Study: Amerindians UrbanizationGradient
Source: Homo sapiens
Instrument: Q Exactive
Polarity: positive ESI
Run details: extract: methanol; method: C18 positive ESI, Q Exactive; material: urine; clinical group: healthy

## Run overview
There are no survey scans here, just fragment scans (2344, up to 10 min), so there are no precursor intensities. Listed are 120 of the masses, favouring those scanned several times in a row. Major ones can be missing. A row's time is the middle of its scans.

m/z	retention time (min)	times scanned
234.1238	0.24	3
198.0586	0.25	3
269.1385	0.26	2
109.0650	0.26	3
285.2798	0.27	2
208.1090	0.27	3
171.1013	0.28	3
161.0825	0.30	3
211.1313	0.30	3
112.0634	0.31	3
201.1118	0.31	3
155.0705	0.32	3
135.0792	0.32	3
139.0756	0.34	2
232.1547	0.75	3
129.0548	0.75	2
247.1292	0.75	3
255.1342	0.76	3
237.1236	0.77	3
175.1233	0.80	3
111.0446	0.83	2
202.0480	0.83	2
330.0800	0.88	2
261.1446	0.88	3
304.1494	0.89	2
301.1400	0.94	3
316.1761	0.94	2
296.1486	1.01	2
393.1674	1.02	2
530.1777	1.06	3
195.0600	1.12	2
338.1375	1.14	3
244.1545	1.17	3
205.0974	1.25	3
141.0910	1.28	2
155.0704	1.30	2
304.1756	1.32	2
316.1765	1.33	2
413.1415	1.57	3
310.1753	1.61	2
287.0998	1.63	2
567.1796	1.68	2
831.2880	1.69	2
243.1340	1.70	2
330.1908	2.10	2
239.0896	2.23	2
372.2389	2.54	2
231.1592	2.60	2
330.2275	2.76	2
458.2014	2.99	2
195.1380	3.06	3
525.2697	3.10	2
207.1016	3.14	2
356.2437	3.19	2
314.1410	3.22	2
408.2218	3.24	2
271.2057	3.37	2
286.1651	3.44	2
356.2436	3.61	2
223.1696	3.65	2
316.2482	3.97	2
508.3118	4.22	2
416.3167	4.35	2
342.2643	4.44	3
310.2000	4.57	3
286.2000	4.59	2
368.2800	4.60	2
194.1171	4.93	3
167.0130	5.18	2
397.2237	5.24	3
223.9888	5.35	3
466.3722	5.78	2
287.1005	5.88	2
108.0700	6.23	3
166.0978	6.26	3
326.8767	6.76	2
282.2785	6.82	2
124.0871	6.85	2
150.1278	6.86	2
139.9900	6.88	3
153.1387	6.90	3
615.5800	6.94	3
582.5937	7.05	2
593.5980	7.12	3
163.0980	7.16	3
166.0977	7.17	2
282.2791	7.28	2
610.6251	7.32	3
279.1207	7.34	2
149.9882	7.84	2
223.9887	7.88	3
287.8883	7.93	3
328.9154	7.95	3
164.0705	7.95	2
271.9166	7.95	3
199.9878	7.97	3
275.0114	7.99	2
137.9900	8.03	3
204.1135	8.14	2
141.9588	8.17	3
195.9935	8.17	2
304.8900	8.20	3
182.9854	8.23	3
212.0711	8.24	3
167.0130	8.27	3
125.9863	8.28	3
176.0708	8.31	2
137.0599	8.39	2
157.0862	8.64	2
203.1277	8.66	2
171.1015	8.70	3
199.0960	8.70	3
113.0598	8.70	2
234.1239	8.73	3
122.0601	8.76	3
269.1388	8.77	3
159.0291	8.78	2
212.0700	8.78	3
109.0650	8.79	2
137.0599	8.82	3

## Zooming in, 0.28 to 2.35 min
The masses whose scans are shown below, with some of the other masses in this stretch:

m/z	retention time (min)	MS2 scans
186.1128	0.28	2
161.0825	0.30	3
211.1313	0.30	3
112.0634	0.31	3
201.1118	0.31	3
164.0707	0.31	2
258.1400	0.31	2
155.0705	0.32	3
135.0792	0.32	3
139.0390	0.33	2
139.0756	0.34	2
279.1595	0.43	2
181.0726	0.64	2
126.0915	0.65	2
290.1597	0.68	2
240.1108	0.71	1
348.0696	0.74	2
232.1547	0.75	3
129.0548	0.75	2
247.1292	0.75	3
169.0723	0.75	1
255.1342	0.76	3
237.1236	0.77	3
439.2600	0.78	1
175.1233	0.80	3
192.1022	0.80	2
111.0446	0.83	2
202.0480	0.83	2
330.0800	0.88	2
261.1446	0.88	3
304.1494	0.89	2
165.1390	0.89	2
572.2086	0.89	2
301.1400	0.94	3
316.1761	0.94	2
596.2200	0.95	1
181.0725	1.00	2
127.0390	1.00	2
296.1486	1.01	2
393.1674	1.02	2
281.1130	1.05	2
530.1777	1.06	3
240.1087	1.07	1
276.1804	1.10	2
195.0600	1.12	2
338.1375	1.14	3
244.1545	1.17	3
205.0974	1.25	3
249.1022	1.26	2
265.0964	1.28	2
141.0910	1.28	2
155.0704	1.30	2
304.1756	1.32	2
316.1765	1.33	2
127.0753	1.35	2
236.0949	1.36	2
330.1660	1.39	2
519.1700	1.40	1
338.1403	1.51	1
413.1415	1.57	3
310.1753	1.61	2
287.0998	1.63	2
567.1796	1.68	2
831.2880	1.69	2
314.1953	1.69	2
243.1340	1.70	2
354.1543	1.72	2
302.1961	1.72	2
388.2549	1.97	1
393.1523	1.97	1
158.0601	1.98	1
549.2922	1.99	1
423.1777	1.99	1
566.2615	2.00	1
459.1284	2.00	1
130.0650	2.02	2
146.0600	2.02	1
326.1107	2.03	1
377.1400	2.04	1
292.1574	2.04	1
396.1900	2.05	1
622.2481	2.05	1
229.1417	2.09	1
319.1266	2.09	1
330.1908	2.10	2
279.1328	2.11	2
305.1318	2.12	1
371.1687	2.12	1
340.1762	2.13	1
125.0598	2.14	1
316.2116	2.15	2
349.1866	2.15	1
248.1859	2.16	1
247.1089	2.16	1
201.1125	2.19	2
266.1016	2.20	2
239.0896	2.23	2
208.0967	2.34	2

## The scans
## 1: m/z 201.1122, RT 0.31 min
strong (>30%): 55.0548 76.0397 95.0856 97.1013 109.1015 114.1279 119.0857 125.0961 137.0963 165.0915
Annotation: Mass differences fit 2 H2O to 165.0915, CH2O2 + H2O to 137.0963, C6H10O4 to 55.0548. By mass alone: 109.1015 C8H13+, 97.1013 C7H13+, 95.0856 C7H11+, 55.0548 C4H7+.

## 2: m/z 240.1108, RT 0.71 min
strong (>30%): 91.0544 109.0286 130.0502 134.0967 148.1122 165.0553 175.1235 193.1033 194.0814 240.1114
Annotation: By mass alone: 148.1122 C10H14N+, 134.0967 C9H12N+, 91.0544 C7H7+. Often a marker: 91.0544 (benzyl or tropylium); isomers are possible.

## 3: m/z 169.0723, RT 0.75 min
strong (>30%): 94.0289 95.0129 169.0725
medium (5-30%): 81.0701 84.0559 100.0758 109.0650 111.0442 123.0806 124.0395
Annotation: Best ion formula, uncertain: C6H9N4O2+.
Annotated peaks:
84.0559 C3H6N3+ (loss of C3H3NO2)
94.0289 C5H4NO+ (loss of CH5N3O)
169.0725 C6H9N4O2+ (precursor)

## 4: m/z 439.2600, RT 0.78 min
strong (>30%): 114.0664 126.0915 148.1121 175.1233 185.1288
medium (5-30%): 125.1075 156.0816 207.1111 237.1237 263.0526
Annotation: By mass alone: 156.0816 C11H10N+, 148.1121 C10H14N+, 125.1075 C7H13N2+.

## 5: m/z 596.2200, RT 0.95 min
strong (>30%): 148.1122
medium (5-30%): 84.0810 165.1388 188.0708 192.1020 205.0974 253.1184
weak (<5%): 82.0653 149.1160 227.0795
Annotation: By mass alone: 165.1388 C10H17N2+, 148.1122 C10H14N+, 84.0810 C5H10N+. Often a marker: 84.0810 (lysine or pipecolate immonium); isomers are possible.

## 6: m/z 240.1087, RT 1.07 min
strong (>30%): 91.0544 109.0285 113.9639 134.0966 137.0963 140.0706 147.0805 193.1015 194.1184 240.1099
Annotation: No annotation.

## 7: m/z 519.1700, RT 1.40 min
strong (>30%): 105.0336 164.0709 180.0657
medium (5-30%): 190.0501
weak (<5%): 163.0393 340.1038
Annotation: Best ion formula, uncertain: C20H32NaO14+. Another ion of the same compound would help confirm this.
Annotated peaks:
105.0336 C7H5O+
163.0393 C9H7O3+

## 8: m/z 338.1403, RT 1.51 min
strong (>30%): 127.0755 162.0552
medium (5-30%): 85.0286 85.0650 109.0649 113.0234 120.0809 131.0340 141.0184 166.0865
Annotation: By mass alone: 127.0755 C7H11O2+, 120.0809 C8H10N+, 113.0234 C5H5O3+, 109.0649 C7H9O+, 85.0650 C5H9O+, 85.0286 C4H5O2+. Often a marker: 120.0809 (phenylalanine immonium); isomers are possible.

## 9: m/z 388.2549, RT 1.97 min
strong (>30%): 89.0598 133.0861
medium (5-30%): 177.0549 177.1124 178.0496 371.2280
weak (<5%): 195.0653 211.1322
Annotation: Likely Octaethylene glycol, OCCOCCOCCOCCOCCOCCOCCOCCO (C16H34O9, [M+NH4]+).
Candidates for C16H34O9 [M+NH4]+, with the chance of each:
Octaethylene glycol, OCCOCCOCCOCCOCCOCCOCCOCCO 72%
something else 28%
Annotated peaks:
89.0598 C4H9O2+ (*CCOCCO)
133.0861 C6H13O3+ (*CCOCCOCCO)
177.0549 C10H9O3+
177.1124 C8H17O4+ (*CCOCCOCCOCCO)
195.0653 C10H11O4+
211.1322 C12H19O3+
371.2280 C16H35O9+ (loss of NH3)

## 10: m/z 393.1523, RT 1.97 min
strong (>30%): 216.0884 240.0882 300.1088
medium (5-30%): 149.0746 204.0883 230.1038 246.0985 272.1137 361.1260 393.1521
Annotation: [M+H]+ of C16H20N6O6; best candidate, uncertain: COC(=O)NC(C(=O)OC)C(O)Cc1c(C)nc2n(C)c3nc[nH]c3c(=O)n12. Class: Carboxylic acids and derivatives.
Candidates for C16H20N6O6 [M+H]+, with the chance of each:
COC(=O)NC(C(=O)OC)C(O)Cc1c(C)nc2n(C)c3nc[nH]c3c(=O)n12 67%
COC(=O)NC(CC(O)c1c(C)nc2n(C)c3nc[nH]c3c(=O)n12)C(=O)OC (in silico) 3%
something else 30%
Annotated peaks:
204.0883 C9H10N5O+
216.0884 C10H10N5O+
300.1088 C14H14N5O3+ (loss of C2H7NO3)
361.1260 C15H17N6O5+ (loss of CH4O)
393.1521 C16H21N6O6+ (precursor)

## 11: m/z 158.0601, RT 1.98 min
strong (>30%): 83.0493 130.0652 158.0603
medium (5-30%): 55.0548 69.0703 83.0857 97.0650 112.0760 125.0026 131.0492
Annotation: Best ion formula, uncertain: C10H8NO+.

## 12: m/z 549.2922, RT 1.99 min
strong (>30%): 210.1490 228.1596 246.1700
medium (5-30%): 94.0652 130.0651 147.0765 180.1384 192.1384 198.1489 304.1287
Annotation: By mass alone: 147.0765 C5H11N2O3+, 130.0651 C9H8N+, 94.0652 C6H8N+. Often a marker: 130.0651 (indole methylene); isomers are possible. Ranked ion formulas (unconfirmed): C27H41N4O8+, score 0.15.

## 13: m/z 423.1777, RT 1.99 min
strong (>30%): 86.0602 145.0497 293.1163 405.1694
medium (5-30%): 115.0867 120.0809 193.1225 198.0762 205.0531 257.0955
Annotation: [M+H]+ of C17H30N2O8S; best candidate, uncertain: CC(C)(CO)C(O)C(=O)NCCC(=O)NCCSC(=O)CC(O)CCC(=O)O.
Candidates for C17H30N2O8S [M+H]+, with the chance of each:
CC(C)(CO)C(O)C(=O)NCCC(=O)NCCSC(=O)CC(O)CCC(=O)O 65%
something else 35%
Annotated peaks:
86.0602 C4H8NO+
115.0867 C5H11N2O+
120.0809 C8H10N+
145.0497 C6H9O4+
193.1225 C12H17O2+
198.0762 C9H12NO4+
205.0531 C8H13O4S+
257.0955 C11H17N2O3S+
293.1163 C11H21N2O5S+
405.1694 C17H29N2O7S+ (loss of H2O)

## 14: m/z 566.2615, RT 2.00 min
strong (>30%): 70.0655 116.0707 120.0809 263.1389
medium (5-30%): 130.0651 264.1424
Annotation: Best ion formula, uncertain: C29H36N5O7+.
Annotated peaks:
70.0655 C4H8N+
116.0707 C5H10NO2+
120.0809 C8H10N+
130.0651 C9H8N+
263.1389 C14H19N2O3+

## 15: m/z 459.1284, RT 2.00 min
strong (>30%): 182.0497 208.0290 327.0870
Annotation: Likely CSc1nc(NC(=O)NC(C(=O)O)C(C)O)c2ncn(C3OC(CO)C(O)C3O)c2n1 (C16H22N6O8S, [M+H]+).
Candidates for C16H22N6O8S [M+H]+, with the chance of each:
CSc1nc(NC(=O)NC(C(=O)O)C(C)O)c2ncn(C3OC(CO)C(O)C3O)c2n1 74%
something else 26%
Annotated peaks:
182.0497 C6H8N5S+
208.0290 C7H6N5OS+
327.0870 C11H15N6O4S+ (*n1cnc2c(NC(=O)NC(C(=O)O)C(C)O)nc(SC)nc21)

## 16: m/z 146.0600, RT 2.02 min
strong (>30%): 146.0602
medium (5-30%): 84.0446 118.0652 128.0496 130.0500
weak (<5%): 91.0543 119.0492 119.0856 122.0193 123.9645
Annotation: Composition C9H8NO+; not identified further.

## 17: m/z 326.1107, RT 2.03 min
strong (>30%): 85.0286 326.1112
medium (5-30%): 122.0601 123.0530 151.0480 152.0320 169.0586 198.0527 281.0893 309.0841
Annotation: Tentatively indol-3-ylacetylglutamine, NC(=O)CCC(NC(=O)Cc1c[nH]c2ccccc12)C(=O)O or a related isomer (C15H17N3O4, [M+Na]+).
Candidates for C15H17N3O4 [M+Na]+, with the chance of each:
indol-3-ylacetylglutamine, NC(=O)CCC(NC(=O)Cc1c[nH]c2ccccc12)C(=O)O 39%
something else 61%
Annotated peaks:
85.0286 C4H5O2+
122.0601 C7H8NO+
123.0530 C4H8N2NaO+
151.0480 C5H8N2NaO2+
152.0320 C5H7NNaO3+
169.0586 C5H10N2NaO3+
198.0527 C10H9NNaO2+
281.0893 C14H14N2NaO3+ (loss of CH3NO)
309.0841 C15H14N2NaO4+ (loss of NH3)
326.1112 C15H17N3NaO4+ (precursor)

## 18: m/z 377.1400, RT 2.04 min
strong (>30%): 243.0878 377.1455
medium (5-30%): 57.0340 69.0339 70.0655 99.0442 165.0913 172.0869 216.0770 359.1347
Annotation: By mass alone: 172.0869 C10H10N3+, 99.0442 C5H7O2+, 70.0655 C4H8N+, 69.0339 C4H5O+, 57.0340 C3H5O+. Ranked ion formulas (unconfirmed): C16H21N6O3S+, score 0.13.

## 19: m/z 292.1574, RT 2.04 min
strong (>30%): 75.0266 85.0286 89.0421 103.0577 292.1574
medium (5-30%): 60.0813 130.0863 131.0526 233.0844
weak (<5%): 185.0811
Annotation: Best ion formula, uncertain: C13H26NO4S+. This scan alone may not settle the call.
Annotated peaks:
60.0813 C3H10N+
75.0266 C3H7S+
85.0286 C4H5O2+
89.0421 C4H9S+
103.0577 C5H11S+
130.0863 C6H12NO2+
131.0526 C6H11OS+
185.0811 C9H13O4+
233.0844 C10H17O4S+ (loss of C3H9N)
292.1574 C13H26NO4S+ (precursor)

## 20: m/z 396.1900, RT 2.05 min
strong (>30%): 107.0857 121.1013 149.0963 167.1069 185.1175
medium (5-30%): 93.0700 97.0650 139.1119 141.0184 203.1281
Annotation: By mass alone: 149.0963 C10H13O+, 121.1013 C9H13+, 107.0857 C8H11+, 97.0650 C6H9O+, 93.0700 C7H9+.

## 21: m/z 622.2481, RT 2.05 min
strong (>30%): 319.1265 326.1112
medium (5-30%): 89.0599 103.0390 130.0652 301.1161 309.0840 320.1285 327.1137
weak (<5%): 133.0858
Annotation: By mass alone: 130.0652 C9H8N+, 103.0390 C4H7O3+, 89.0599 C4H9O2+. Ranked ion formulas (unconfirmed): C30H40NO13+, score 0.14; C23H45NO16P+, score 0.12.

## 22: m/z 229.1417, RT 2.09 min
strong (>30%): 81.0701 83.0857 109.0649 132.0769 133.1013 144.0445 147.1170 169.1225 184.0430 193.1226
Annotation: By mass alone: 109.0649 C7H9O+, 83.0857 C6H11+.

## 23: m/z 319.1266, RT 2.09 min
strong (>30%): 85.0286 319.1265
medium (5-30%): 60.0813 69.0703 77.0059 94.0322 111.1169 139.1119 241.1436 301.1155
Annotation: Ion C14H20N2NaO5+, likely [M+Na]+ of C14H20N2O5; structure open. This scan alone may not settle the call.
Candidates for C14H20N2O5 [M+Na]+, with the chance of each:
CC(=O)NC(CCCCn1c(C=O)ccc1CO)C(=O)O (in silico) 11%
CC=CC1CC(C(=O)O)N2C(=O)CC(O)C(NC(C)=O)C12 8%
something else 81%
Annotated peaks:
60.0813 C3H10N+
69.0703 C5H9+
85.0286 C4H5O2+
111.1169 C8H15+
139.1119 C9H15O+
301.1155 C14H18N2NaO4+ (loss of H2O)
319.1265 C14H20N2NaO5+ (precursor)

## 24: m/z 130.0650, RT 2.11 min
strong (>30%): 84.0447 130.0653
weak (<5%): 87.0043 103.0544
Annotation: Composition C9H8N+; not identified further. Another ion of the same compound would help confirm this.

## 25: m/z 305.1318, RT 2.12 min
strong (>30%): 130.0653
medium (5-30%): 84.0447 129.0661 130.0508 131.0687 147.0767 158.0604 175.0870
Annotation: By mass alone: 147.0767 C5H11N2O3+, 130.0653 C9H8N+, 129.0661 C5H9N2O2+, 84.0447 C4H6NO+. Often a marker: 130.0653 (indole methylene); isomers are possible. Ranked ion formulas (unconfirmed): C16H21N2O2S+, score 0.15.

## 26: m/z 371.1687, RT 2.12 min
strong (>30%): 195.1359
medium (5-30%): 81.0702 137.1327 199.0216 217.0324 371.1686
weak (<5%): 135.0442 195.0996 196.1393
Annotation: Best ion formula, uncertain: C16H28NaO8+.
Annotated peaks:
81.0702 C6H9+
135.0442 C8H7O2+
137.1327 C10H17+
195.0996 C9H16NaO3+
195.1359 C10H20NaO2+
199.0216 C6H8NaO6+
217.0324 C6H10NaO7+
371.1686 C16H28NaO8+ (precursor)

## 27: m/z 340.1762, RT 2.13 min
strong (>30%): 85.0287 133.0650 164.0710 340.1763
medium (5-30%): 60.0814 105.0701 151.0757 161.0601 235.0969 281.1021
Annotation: A weak lead: CAR 10:4;O2, C17H25NO6, [M+H]+.
Annotated peaks:
60.0814 C3H10N+
85.0287 C4H5O2+
105.0701 C8H9+
133.0650 C9H9O+
151.0757 C9H11O2+
161.0601 C10H9O2+
164.0710 C9H10NO2+
235.0969 C13H15O4+
281.1021 C14H17O6+ (loss of C3H9N)
340.1763 C17H26NO6+ (precursor)

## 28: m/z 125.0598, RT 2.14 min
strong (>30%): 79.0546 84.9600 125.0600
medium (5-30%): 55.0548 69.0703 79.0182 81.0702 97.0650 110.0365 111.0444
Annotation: Ion C7H9O2+, likely [M+H]+ of C7H8O2; structure open.
Candidates for C7H8O2 [M+H]+, with the chance of each:
Methylhydroquinone, Cc1cc(O)ccc1O 5%
Gastrodigenin, OCc1ccc(O)cc1 4%
3-hydroxybenzyl alcohol, OCc1cccc(O)c1 4%
something else 87%
Annotated peaks:
55.0548 C4H7+ (loss of C3H2O2)
69.0703 C5H9+ (loss of C2O2)
79.0182 C5H3O+ (loss of C2H6O)
79.0546 C6H7+ (loss of CH2O2)
81.0702 C6H9+ (loss of CO2)
97.0650 C6H9O+ (loss of CO)
110.0365 C6H6O2+•
111.0444 C6H7O2+ (loss of CH2)
125.0600 C7H9O2+ (precursor)

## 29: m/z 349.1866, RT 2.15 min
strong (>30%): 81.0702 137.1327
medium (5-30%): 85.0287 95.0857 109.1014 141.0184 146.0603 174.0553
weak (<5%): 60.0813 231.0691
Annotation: Best ion formula, uncertain: C16H29O8+.
Annotated peaks:
81.0702 C6H9+
85.0287 C4H5O2+
95.0857 C7H11+
109.1014 C8H13+
137.1327 C10H17+
141.0184 C6H5O4+

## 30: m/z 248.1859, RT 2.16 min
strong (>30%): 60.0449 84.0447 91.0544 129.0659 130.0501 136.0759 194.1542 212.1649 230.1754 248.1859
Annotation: A weak lead: SPB 12:1;O4, C12H25NO4, [M+H]+.
Annotated peaks:
60.0449 C2H6NO+
84.0447 C4H6NO+
91.0544 C7H7+
130.0501 C5H8NO3+
136.0759 C8H10NO+
194.1542 C12H20NO+ (loss of 3 H2O)
212.1649 C12H22NO2+ (loss of 2 H2O)
230.1754 C12H24NO3+ (loss of H2O)
248.1859 C12H26NO4+ (precursor)

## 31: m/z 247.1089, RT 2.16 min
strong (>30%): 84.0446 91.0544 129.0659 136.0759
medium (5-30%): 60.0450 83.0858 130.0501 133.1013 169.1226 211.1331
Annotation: Ion C13H15N2O3+, likely [M+H]+ of C13H14N2O3; structure open.
Annotated peaks:
60.0450 C2H6NO+
83.0858 C6H11+
84.0446 C4H6NO+
91.0544 C7H7+
129.0659 C5H9N2O2+
130.0501 C5H8NO3+
133.1013 C10H13+
136.0759 C8H10NO+

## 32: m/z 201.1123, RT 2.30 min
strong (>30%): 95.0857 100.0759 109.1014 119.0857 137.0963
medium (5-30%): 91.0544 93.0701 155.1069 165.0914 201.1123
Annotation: Ion C10H17O4+, likely [M+H]+ of C10H16O4; structure open.
Annotated peaks:
91.0544 C7H7+
93.0701 C7H9+
95.0857 C7H11+
109.1014 C8H13+ (loss of C2H4O4)
119.0857 C9H11+
137.0963 C9H13O+ (loss of CH2O2 + H2O)
155.1069 C9H15O2+ (loss of CH2O2)
165.0914 C10H13O2+ (loss of 2 H2O)
201.1123 C10H17O4+ (precursor)

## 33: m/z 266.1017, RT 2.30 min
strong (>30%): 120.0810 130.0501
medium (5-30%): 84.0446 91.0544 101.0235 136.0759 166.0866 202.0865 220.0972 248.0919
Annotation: Likely N-succinyl-phenylalanine, O=C(O)CCC(=O)NC(Cc1ccccc1)C(=O)O (C13H15NO5, [M+H]+). Class: Carboxylic acids and derivatives.
Candidates for C13H15NO5 [M+H]+, with the chance of each:
N-succinyl-phenylalanine, O=C(O)CCC(=O)NC(Cc1ccccc1)C(=O)O 71%
something else 29%
Annotated peaks:
84.0446 C4H6NO+
91.0544 C7H7+ benzyl/tropylium
101.0235 C4H5O3+ (*C(=O)CCC(=O)O)
120.0810 C8H10N+ phenylalanine immonium
130.0501 C5H8NO3+
136.0759 C8H10NO+
166.0866 C9H12NO2+ (*NC(Cc1ccccc1)C(=O)O)
202.0865 C12H12NO2+ (loss of CH2O2 + H2O)
220.0972 C12H14NO3+ (loss of CH2O2)
248.0919 C13H14NO4+ (loss of H2O)

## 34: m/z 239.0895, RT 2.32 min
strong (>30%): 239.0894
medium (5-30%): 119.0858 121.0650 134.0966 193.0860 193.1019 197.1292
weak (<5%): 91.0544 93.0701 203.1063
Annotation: By mass alone: 134.0966 C9H12N+, 93.0701 C7H9+. Ranked ion formulas (unconfirmed): C6H16N4O4P+, score 0.13.

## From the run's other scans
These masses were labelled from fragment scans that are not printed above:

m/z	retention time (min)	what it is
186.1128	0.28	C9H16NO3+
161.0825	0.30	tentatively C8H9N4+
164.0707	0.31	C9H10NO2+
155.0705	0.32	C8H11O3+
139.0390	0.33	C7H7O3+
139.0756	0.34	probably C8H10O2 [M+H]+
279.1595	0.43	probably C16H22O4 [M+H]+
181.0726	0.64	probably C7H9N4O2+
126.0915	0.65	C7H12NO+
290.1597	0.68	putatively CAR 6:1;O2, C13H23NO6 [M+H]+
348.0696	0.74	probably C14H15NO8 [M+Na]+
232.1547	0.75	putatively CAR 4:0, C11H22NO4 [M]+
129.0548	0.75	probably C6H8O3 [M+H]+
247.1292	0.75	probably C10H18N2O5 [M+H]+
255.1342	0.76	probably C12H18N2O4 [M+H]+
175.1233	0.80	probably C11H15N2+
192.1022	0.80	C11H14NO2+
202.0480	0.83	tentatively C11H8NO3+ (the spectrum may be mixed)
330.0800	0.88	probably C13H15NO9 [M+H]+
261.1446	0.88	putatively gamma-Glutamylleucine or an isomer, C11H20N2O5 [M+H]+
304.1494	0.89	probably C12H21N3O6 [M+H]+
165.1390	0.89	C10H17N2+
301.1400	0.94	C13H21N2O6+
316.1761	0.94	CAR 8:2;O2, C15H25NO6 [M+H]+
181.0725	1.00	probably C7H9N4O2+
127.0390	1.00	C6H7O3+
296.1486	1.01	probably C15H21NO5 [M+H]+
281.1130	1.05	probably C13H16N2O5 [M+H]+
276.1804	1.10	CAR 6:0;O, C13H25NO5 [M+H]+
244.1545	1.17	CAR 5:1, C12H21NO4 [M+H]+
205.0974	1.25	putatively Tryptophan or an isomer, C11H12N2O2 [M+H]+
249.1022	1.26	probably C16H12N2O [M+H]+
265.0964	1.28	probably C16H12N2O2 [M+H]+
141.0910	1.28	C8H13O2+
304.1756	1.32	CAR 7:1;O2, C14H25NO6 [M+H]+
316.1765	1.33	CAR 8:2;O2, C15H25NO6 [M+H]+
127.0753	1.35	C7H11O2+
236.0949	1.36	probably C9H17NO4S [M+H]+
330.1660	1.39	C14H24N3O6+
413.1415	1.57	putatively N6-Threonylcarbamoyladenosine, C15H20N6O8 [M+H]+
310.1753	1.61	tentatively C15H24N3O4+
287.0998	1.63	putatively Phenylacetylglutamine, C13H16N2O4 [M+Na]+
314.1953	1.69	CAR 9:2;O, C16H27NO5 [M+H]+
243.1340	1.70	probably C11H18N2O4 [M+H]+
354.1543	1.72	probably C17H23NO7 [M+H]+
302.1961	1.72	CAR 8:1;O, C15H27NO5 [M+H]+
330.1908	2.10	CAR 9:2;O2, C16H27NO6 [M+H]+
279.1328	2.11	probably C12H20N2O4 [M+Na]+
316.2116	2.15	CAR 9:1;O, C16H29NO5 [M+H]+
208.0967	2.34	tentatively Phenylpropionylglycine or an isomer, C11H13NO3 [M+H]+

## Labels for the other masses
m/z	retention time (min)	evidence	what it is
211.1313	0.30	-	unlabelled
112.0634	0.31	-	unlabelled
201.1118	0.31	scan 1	unlabelled
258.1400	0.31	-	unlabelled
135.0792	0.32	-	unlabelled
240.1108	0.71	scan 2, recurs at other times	unlabelled (perhaps background, or a peak's tail)
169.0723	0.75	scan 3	tentatively C6H9N4O2+
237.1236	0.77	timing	probably [M+H-H2O]+ of the molecule that gives 255.1342 (C12H18N2O4)
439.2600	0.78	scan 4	unlabelled
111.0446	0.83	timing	probably [M+H-H2O]+ of the molecule that gives 129.0548 (C6H8O3)
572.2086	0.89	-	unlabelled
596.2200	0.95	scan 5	unlabelled
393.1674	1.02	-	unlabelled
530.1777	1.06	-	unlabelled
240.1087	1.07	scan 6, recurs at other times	unlabelled (perhaps background, or a peak's tail)
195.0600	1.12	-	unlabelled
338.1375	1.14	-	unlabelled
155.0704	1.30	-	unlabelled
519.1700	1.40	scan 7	tentatively C20H32NaO14+
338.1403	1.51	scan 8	unlabelled
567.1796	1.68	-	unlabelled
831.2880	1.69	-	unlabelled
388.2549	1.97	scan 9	likely Octaethylene glycol, C16H34O9 [M+NH4]+, usually a lab contaminant
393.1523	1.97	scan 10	tentatively COC(=O)NC(C(=O)OC)C(O)Cc1c(C)nc2n(C)c3nc[nH]c3c(=O)n12, C16H20N6O6 [M+H]+
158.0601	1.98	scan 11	tentatively C10H8NO+
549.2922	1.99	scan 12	unlabelled
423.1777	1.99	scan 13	tentatively CC(C)(CO)C(O)C(=O)NCCC(=O)NCCSC(=O)CC(O)CCC(=O)O, C17H30N2O8S [M+H]+
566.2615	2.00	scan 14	tentatively C29H36N5O7+
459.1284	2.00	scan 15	likely CSc1nc(NC(=O)NC(C(=O)O)C(C)O)c2ncn(C3OC(CO)C(O)C3O)c2n1, C16H22N6O8S [M+H]+
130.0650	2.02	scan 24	probably C9H8N+
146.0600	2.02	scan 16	probably C9H8NO+
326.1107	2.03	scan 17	tentatively indol-3-ylacetylglutamine or an isomer, C15H17N3O4 [M+Na]+
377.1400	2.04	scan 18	unlabelled
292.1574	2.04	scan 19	tentatively C13H26NO4S+
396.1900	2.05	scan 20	unlabelled
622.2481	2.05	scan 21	unlabelled
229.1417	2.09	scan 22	unlabelled
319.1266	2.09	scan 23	probably C14H20N2O5 [M+Na]+
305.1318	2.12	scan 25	unlabelled
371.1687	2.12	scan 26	tentatively C16H28NaO8+
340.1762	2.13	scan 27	tentatively CAR 10:4;O2, C17H25NO6 [M+H]+
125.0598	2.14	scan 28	probably C7H8O2 [M+H]+
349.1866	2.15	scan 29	tentatively C16H29O8+
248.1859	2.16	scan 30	tentatively SPB 12:1;O4, C12H25NO4 [M+H]+
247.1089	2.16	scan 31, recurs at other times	probably C13H14N2O3 [M+H]+ (perhaps background, or a peak's tail)
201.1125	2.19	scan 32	probably C10H16O4 [M+H]+
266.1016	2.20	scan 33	likely N-succinyl-phenylalanine, C13H15NO5 [M+H]+
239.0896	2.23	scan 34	unlabelled

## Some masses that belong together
- At 0.75 min, 2 masses probably come from one molecule, C6H8O3: 129.0548 [M+H]+ and 111.0446 [M+H-H2O]+.
- At 0.76 min, 2 masses probably come from one molecule, C12H18N2O4: 255.1342 [M+H]+ and 237.1236 [M+H-H2O]+.